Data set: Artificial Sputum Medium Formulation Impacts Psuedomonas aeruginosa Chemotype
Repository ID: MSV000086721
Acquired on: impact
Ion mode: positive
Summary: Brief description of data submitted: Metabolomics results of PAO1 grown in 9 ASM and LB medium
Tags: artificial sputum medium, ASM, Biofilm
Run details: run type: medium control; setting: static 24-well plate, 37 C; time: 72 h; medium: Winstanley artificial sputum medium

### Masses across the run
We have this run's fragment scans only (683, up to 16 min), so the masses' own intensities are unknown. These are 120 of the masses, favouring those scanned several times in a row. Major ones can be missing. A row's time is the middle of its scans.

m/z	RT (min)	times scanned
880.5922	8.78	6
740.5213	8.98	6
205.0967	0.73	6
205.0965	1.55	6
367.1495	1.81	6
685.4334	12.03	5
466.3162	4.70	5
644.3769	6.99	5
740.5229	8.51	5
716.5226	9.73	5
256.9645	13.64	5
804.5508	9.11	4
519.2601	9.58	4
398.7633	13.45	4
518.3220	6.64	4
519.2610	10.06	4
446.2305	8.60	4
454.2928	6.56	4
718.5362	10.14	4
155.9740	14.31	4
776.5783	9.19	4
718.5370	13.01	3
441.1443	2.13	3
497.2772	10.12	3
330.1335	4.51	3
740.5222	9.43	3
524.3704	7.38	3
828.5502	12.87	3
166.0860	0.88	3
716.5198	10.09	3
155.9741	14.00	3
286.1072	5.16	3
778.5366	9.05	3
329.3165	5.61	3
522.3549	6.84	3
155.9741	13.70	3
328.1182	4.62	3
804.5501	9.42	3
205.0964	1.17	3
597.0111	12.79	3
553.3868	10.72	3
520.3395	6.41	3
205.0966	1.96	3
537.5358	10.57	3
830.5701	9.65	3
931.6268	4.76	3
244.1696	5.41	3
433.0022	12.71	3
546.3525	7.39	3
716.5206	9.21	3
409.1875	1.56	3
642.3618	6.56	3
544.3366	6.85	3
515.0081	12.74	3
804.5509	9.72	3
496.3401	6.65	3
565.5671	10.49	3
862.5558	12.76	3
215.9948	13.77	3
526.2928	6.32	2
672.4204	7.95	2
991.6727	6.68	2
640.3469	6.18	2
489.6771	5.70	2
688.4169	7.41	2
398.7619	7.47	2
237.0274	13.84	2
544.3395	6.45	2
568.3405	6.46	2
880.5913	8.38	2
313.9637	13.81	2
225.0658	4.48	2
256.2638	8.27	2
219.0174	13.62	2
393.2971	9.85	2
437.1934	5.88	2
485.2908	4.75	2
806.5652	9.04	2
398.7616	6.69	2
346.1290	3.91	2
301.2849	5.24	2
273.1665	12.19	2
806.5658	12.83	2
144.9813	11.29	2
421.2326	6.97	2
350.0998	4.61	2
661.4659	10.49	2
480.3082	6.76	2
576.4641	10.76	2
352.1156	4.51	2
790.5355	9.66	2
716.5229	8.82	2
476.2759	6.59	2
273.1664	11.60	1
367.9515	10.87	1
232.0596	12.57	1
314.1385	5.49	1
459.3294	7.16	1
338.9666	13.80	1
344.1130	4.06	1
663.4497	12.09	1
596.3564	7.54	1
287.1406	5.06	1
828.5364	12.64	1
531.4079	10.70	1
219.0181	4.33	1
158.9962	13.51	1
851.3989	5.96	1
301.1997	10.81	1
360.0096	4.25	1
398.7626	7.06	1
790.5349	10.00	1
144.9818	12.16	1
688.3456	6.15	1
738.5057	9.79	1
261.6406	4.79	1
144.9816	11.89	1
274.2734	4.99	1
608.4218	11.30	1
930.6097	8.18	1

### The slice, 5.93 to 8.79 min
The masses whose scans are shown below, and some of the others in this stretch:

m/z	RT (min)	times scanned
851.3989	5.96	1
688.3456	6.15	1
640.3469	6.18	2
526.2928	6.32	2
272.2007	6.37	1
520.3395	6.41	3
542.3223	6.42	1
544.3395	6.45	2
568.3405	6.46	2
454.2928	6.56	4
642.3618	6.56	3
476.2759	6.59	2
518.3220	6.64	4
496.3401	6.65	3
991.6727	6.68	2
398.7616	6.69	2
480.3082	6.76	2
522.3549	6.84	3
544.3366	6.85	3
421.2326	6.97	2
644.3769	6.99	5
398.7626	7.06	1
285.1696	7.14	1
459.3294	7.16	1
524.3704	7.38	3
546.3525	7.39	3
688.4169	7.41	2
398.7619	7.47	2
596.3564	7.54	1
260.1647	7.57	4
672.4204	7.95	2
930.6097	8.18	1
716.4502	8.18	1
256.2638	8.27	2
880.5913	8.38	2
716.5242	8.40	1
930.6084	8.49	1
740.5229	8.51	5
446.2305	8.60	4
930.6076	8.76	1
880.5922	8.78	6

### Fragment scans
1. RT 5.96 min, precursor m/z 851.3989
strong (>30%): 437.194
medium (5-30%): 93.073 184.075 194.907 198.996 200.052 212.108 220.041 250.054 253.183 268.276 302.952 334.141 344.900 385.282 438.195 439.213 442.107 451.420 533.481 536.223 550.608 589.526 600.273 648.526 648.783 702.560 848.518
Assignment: Tentative composition C48H60NaO12+. A better scan would help confirm this.

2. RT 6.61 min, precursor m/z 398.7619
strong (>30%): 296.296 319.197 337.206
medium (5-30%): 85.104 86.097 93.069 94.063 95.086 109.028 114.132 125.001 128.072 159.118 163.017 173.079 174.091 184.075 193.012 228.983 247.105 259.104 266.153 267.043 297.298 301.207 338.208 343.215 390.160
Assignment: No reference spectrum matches. No formula scored well.

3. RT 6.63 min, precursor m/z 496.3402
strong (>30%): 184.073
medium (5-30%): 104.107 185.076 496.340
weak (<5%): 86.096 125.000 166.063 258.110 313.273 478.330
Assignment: Level 3: LPC 16:0 | C24H50NO7P | [M+H]+.
Assigned peaks:
  496.340: precursor
  478.330: C24H49NO6P+ (H2O lost)
  184.073: C5H15NO4P+
  125.000: C2H6O4P+
  104.107: C5H14NO+
  86.096: C5H12N+

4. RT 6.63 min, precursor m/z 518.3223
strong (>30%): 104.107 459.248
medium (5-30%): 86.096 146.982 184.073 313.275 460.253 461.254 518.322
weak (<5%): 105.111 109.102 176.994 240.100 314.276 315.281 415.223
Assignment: Elutes with scan 3, and together they fit one molecule, C24H50NO7P, as [M+H]+ there and [M+Na]+ here. C24H50NO7P, [M+Na]+: LPC 16:0 or an isomer (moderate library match).
Assigned peaks:
  518.322: precursor
  459.248: C21H41NaO7P+ (C3H9N lost)
  415.223: C19H37NaO6P+
  146.982: C2H5NaO4P+
  109.102: C8H13+
  104.107: C5H14NO+
  86.096: C5H12N+

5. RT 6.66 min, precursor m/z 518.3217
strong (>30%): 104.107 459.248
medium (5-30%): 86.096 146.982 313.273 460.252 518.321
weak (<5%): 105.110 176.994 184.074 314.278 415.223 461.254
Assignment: Appears at about the same time as scan 3, and together they fit one molecule, C24H50NO7P, as [M+H]+ there and [M+Na]+ here. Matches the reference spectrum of LPC 16:0: C24H50NO7P, ion [M+Na]+.
Assigned peaks:
  459.248: C21H41NaO7P+ (C3H9N lost)
  415.223: C19H37NaO6P+
  313.273: C19H37O3+
  146.982: C2H5NaO4P+
  104.107: C5H14NO+
  86.096: C5H12N+

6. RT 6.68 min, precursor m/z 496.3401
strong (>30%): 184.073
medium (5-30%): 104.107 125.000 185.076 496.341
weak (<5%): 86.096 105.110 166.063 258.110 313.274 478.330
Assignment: lysophosphatidylcholine; LPC 16:0; C24H50NO7P; [M+H]+.
Assigned peaks:
  496.341: precursor
  184.073: C5H15NO4P+
  125.000: C2H6O4P+
  104.107: C5H14NO+
  86.096: C5H12N+

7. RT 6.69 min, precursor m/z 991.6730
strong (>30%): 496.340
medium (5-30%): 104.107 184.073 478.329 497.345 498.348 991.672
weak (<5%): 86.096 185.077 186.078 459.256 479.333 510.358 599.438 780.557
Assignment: Comes out with scan 3, and together they fit one molecule, C24H50NO7P, as [M+H]+ there and [2M+H]+ here. That would make the ion C48H101N2O14P2+.
Assigned peaks:
  991.672: precursor
  184.073: C5H15NO4P+
  104.107: C5H14NO+

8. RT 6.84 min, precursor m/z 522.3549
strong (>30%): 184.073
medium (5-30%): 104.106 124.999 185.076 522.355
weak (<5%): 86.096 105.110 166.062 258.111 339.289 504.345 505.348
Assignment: LPC 18:1, C26H52NO7P, [M+H]+; lysophosphatidylcholine by its class-specific fragments. The chain is known only by its carbons and double bonds.
Assigned peaks:
  522.355: precursor
  184.073: C5H15NO4P+
  124.999: C2H6O4P+
  104.106: C5H14NO+
  86.096: C5H12N+

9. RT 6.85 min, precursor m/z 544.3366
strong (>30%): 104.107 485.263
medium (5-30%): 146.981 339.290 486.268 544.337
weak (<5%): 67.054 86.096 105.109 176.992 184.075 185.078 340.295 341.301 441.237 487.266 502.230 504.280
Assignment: Elutes with scan 8, and together they fit one molecule, C26H52NO7P, as [M+H]+ there and [M+Na]+ here. C26H52NO7P, [M+Na]+: LPC 18:1 or an isomer (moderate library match).
Assigned peaks:
  544.337: precursor
  485.263: C23H43NaO7P+ (C3H9N lost)
  441.237: C21H39NaO6P+
  339.290: C21H39O3+
  146.981: C2H5NaO4P+
  104.107: C5H14NO+
  86.096: C5H12N+

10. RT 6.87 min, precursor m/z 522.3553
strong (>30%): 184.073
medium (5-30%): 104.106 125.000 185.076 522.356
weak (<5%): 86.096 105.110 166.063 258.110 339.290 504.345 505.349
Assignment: Level 3: LPC 18:1 | C26H52NO7P | [M+H]+. The chain is known only by its carbons and double bonds.
Assigned peaks:
  522.356: precursor
  504.345: C26H51NO6P+ (H2O lost)
  184.073: C5H15NO4P+
  125.000: C2H6O4P+
  104.106: C5H14NO+
  86.096: C5H12N+

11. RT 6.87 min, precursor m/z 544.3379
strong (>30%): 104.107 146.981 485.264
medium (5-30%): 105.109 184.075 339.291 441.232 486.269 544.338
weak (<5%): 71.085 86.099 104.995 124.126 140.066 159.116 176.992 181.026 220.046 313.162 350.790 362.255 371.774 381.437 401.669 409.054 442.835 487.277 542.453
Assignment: Appears at about the same time as scan 8, and together they fit one molecule, C26H52NO7P, as [M+H]+ there and [M+Na]+ here. That would make the ion C26H52NNaO7P+.
Assigned peaks:
  544.338: precursor
  485.264: C23H43NaO7P+ (C3H9N lost)
  184.075: C12H10NO+
  146.981: C2H5NaO4P+
  104.107: C5H14NO+

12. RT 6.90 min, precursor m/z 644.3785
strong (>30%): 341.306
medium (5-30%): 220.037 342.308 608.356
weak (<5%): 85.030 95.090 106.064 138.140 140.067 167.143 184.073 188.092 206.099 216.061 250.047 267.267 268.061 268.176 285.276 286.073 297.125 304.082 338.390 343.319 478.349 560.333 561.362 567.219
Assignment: C29H59NO12P+; most likely C29H58NO12P as [M+H]+. No structure assigned.
Ranked candidates for C29H58NO12P [M+H]+:
  CCCCCCCCCCCCCCCCCC(=O)OCC(O)COP(=O)(O)OCCNCC1(O)OCC(O)C(O)C1O (0.11)
  CCCCCCCCCCCCCCCCCC(=O)OC(CO)COP(=O)(O)OCCNCC1(O)OCC(O)C(O)C1O (0.04)
  something else (0.85)
Assigned peaks:
  608.356: C29H55NO10P+ (2 H2O lost)
  304.082: C15H14NO6+
  188.092: C8H14NO4+
  184.073: C5H15NO4P+

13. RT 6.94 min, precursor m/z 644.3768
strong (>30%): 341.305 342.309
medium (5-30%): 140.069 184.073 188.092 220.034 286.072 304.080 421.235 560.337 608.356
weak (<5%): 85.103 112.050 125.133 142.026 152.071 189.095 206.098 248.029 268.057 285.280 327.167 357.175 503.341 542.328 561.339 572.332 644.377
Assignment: C29H59NO12P+; most likely C29H58NO12P as [M+H]+. No structure assigned.
Ranked candidates for C29H58NO12P [M+H]+:
  CCCCCCCCCCCCCCCCCC(=O)OCC(O)COP(=O)(O)OCCNCC1(O)OCC(O)C(O)C1O (0.10)
  CCCCCCCCCCCCCCCCCC(=O)OC(CO)COP(=O)(O)OCCNCC1(O)OCC(O)C(O)C1O (0.04)
  something else (0.86)
Assigned peaks:
  644.377: precursor
  608.356: C29H55NO10P+ (2 H2O lost)
  572.332: C29H51NO8P+
  560.337: C28H51NO8P+
  421.235: C20H38O7P+
  341.305: C21H41O3+
  286.072: C15H12NO5+
  188.092: C8H14NO4+
  184.073: C5H15NO4P+
  140.069: C7H10NO2+

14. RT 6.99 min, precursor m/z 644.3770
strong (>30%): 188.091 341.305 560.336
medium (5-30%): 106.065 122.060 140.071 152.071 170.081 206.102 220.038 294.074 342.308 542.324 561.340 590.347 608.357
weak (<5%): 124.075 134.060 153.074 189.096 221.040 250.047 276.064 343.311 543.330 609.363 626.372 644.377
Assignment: C29H59NO12P+; most likely C29H58NO12P as [M+H]+. No structure assigned. Likely class: Glycerophospholipids.
Ranked candidates for C29H58NO12P [M+H]+:
  CCCCCCCCCCCCCCCCCC(=O)OCC(O)COP(=O)(O)OCCNCC1(O)OCC(O)C(O)C1O (0.32)
  CCCCCCCCCCCCCCCCCC(=O)OC(CO)COP(=O)(O)OCCNCC1(O)OCC(O)C(O)C1O (0.17)
  something else (0.51)
Assigned peaks:
  644.377: precursor
  608.357: C29H55NO10P+ (2 H2O lost)
  590.347: C29H53NO9P+ (3 H2O lost)
  560.336: C28H51NO8P+
  542.324: C28H49NO7P+
  341.305: C21H41O3+
  206.102: C8H16NO5+
  188.091: C8H14NO4+
  170.081: C8H12NO3+
  152.071: C8H10NO2+
  140.071: C7H10NO2+
  134.060: C8H8NO+
  122.060: C7H8NO+
  106.065: C7H8N+

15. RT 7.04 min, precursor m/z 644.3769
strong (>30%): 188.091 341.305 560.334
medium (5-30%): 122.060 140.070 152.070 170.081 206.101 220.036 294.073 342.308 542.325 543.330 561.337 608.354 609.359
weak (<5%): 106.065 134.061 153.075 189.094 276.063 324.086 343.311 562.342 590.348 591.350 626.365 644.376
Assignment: C29H59NO12P+; most likely C29H58NO12P as [M+H]+. No structure assigned. Likely class: Glycerophospholipids.
Ranked candidates for C29H58NO12P [M+H]+:
  CCCCCCCCCCCCCCCCCC(=O)OCC(O)COP(=O)(O)OCCNCC1(O)OCC(O)C(O)C1O (0.32)
  CCCCCCCCCCCCCCCCCC(=O)OC(CO)COP(=O)(O)OCCNCC1(O)OCC(O)C(O)C1O (0.17)
  something else (0.51)
Assigned peaks:
  644.376: precursor
  608.354: C29H55NO10P+ (2 H2O lost)
  560.334: C28H51NO8P+
  542.325: C28H49NO7P+
  341.305: C21H41O3+
  294.073: C10H17NO7P+
  220.036: C7H11NO5P+
  206.101: C8H16NO5+
  188.091: C8H14NO4+
  170.081: C8H12NO3+
  152.070: C8H10NO2+
  140.070: C7H10NO2+
  122.060: C7H8NO+
  106.065: C7H8N+

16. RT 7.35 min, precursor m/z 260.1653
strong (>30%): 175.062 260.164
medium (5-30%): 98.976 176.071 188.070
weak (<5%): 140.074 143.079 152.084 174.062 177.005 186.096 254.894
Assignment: C16H22NO2+; most likely C16H21NO2 as [M+H]+. No structure assigned.
Ranked candidates for C16H21NO2 [M+H]+:
  2-heptyl-3-hydroxy-4(1H)-Quinolone, CCCCCCCc1nc2ccccc2c(O)c1O (0.42)
  2-heptan-2-yl-3-hydroxy-1H-quinolin-4-one, CCCCCC(C)c1[nH]c2ccccc2c(=O)c1O (0.04)
  something else (0.54)
Assigned peaks:
  260.164: precursor
  188.070: C11H10NO2+ (C5H12 lost)
  176.071: C10H10NO2+ (C6H12 lost)
  175.062: C10H9NO2+•

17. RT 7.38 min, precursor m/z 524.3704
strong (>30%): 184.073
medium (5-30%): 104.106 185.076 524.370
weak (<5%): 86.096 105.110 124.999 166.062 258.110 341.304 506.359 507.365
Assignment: Level 3: LPC 18:0 | C26H54NO7P | [M+H]+. Branching and the place of the chain on the backbone are not determined.
Assigned peaks:
  524.370: precursor
  184.073: C5H15NO4P+
  124.999: C2H6O4P+
  104.106: C5H14NO+

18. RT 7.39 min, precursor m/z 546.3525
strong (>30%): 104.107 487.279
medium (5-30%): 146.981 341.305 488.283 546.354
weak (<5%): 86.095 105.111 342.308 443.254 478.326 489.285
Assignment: Appears at about the same time as scan 17, and the two masses fit one molecule, C26H54NO7P, as [M+H]+ there and [M+Na]+ here. Lipid LPC 18:0 (C26H54NO7P, [M+Na]+), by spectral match.
Assigned peaks:
  546.354: precursor
  487.279: C23H45NaO7P+ (C3H9N lost)
  341.305: C21H41O3+
  146.981: C2H5NaO4P+
  104.107: C5H14NO+
  86.095: C5H12N+

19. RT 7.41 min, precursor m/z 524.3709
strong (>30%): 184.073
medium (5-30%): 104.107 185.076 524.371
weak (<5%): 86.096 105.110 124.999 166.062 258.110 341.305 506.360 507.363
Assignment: lysophosphatidylcholine; LPC 18:0; C26H54NO7P; [M+H]+.
Assigned peaks:
  524.371: precursor
  184.073: C5H15NO4P+
  124.999: C2H6O4P+
  104.107: C5H14NO+
  86.096: C5H12N+

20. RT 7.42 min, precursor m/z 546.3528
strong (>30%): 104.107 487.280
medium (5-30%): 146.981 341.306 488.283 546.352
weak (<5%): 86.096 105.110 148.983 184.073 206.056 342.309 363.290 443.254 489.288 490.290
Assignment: Elutes with scan 17, and together they fit one molecule, C26H54NO7P, as [M+H]+ there and [M+Na]+ here. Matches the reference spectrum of LPC 18:0: C26H54NO7P, ion [M+Na]+.
Assigned peaks:
  546.352: precursor
  487.280: C23H45NaO7P+ (C3H9N lost)
  341.306: C21H41O3+
  146.981: C2H5NaO4P+
  104.107: C5H14NO+
  86.096: C5H12N+

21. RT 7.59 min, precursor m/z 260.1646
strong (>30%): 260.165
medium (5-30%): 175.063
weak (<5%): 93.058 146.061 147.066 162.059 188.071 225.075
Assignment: C16H22NO2+; most likely C16H21NO2 as [M+H]+. No structure assigned.
Ranked candidates for C16H21NO2 [M+H]+:
  2-heptyl-3-hydroxy-4(1H)-Quinolone, CCCCCCCc1nc2ccccc2c(O)c1O (0.19)
  something else (0.81)
Assigned peaks:
  260.165: precursor
  188.071: C11H10NO2+ (C5H12 lost)
  175.063: C10H9NO2+•
  146.061: C9H8NO+
  93.058: C6H7N+•

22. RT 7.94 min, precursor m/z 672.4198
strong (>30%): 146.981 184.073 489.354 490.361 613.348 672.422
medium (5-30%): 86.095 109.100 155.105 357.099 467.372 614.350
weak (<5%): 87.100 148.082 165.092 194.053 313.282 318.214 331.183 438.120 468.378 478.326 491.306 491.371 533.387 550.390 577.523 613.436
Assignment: Lipid PC 25:1;O (C33H64NO9P, [M+Na]+); chains and positions are not fixed.
Assigned peaks:
  672.422: precursor
  613.348: C30H55NaO9P+ (C3H9N lost)
  490.361: C24H54NNaO5P+
  155.105: C7H16NaO2+
  146.981: C2H5NaO4P+
  109.100: C8H13+
  86.095: C5H12N+

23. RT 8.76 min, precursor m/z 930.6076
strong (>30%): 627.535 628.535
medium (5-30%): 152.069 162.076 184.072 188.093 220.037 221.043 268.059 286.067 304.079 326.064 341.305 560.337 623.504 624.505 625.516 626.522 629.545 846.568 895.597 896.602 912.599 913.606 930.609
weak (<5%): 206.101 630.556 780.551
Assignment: C49H89NO13P+; most likely C49H88NO13P as [M+H]+. No structure assigned.
Assigned peaks:
  930.609: precursor
  912.599: C49H87NO12P+ (H2O lost)
  780.551: C44H79NO8P+
  630.556: C37H77NO4P+
  629.545: C41H73O4+
  627.535: C41H71O4+
  626.522: C37H73NO4P+
  624.505: C33H70NO9+
  560.337: C28H51NO8P+
  341.305: C21H41O3+
  286.067: C8H17NO8P+
  220.037: C7H11NO5P+
  206.101: C8H16NO5+
  188.093: C8H14NO4+
  184.072: C5H15NO4P+
  162.076: C6H12NO4+

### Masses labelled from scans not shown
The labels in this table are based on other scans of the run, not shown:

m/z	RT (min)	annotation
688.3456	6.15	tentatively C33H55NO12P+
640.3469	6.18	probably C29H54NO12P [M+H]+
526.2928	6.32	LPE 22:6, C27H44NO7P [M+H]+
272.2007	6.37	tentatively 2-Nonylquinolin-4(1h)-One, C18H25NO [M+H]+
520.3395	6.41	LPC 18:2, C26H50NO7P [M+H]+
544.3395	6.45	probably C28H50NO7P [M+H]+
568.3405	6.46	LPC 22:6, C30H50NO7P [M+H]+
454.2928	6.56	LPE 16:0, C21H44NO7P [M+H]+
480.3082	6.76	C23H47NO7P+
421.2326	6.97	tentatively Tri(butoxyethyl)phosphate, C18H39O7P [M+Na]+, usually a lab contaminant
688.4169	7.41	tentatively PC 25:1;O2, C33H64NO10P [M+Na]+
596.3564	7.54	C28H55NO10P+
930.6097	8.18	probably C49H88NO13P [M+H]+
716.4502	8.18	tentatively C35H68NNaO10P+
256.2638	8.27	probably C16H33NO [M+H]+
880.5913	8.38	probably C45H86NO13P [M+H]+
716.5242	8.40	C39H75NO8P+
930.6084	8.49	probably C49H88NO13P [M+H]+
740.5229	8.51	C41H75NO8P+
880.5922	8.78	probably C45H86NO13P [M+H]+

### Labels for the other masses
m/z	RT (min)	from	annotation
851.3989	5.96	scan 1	tentatively C48H60NaO12+
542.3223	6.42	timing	probably [M+Na]+ of the molecule that gives 520.3395 (LPC 18:2)
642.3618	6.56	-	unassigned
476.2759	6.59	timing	probably [M+Na]+ of the molecule that gives 454.2928 (LPE 16:0)
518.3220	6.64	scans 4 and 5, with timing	probably [M+Na]+ of the molecule that gives 496.3401 (LPC 16:0)
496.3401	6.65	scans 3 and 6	LPC 16:0, C24H50NO7P [M+H]+
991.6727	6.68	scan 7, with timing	probably [2M+H]+ of the molecule that gives 496.3401 (LPC 16:0)
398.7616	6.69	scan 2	unassigned
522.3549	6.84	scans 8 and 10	LPC 18:1, C26H52NO7P [M+H]+
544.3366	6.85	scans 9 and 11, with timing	probably [M+Na]+ of the molecule that gives 522.3549 (LPC 18:1)
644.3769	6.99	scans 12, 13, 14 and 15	probably C29H58NO12P [M+H]+
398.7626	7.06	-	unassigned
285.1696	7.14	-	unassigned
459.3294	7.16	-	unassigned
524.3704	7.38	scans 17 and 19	LPC 18:0, C26H54NO7P [M+H]+
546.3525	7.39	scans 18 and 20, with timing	probably [M+Na]+ of the molecule that gives 524.3704 (LPC 18:0)
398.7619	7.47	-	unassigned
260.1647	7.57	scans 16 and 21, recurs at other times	probably C16H21NO2 [M+H]+ (perhaps background, or a peak's tail)
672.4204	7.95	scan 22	PC 25:1;O, C33H64NO9P [M+Na]+
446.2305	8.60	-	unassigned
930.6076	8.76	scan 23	probably C49H88NO13P [M+H]+

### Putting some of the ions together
- At 6.41 min, 2 masses probably come from one molecule, LPC 18:2 (C26H50NO7P): 520.3395 [M+H]+ and 542.3223 [M+Na]+.
- At 6.56 min, 2 masses probably come from one molecule, LPE 16:0 (C21H44NO7P): 454.2928 [M+H]+ and 476.2759 [M+Na]+.
- At 6.65 min, 3 masses probably come from one molecule, LPC 16:0 (C24H50NO7P): 496.3401 [M+H]+, 518.3220 [M+Na]+ and 991.6727 [2M+H]+.
- At 6.84 min, 2 masses probably come from one molecule, LPC 18:1 (C26H52NO7P): 522.3549 [M+H]+ and 544.3366 [M+Na]+.
- At 7.38 min, 2 masses probably come from one molecule, LPC 18:0 (C26H54NO7P): 524.3704 [M+H]+ and 546.3525 [M+Na]+.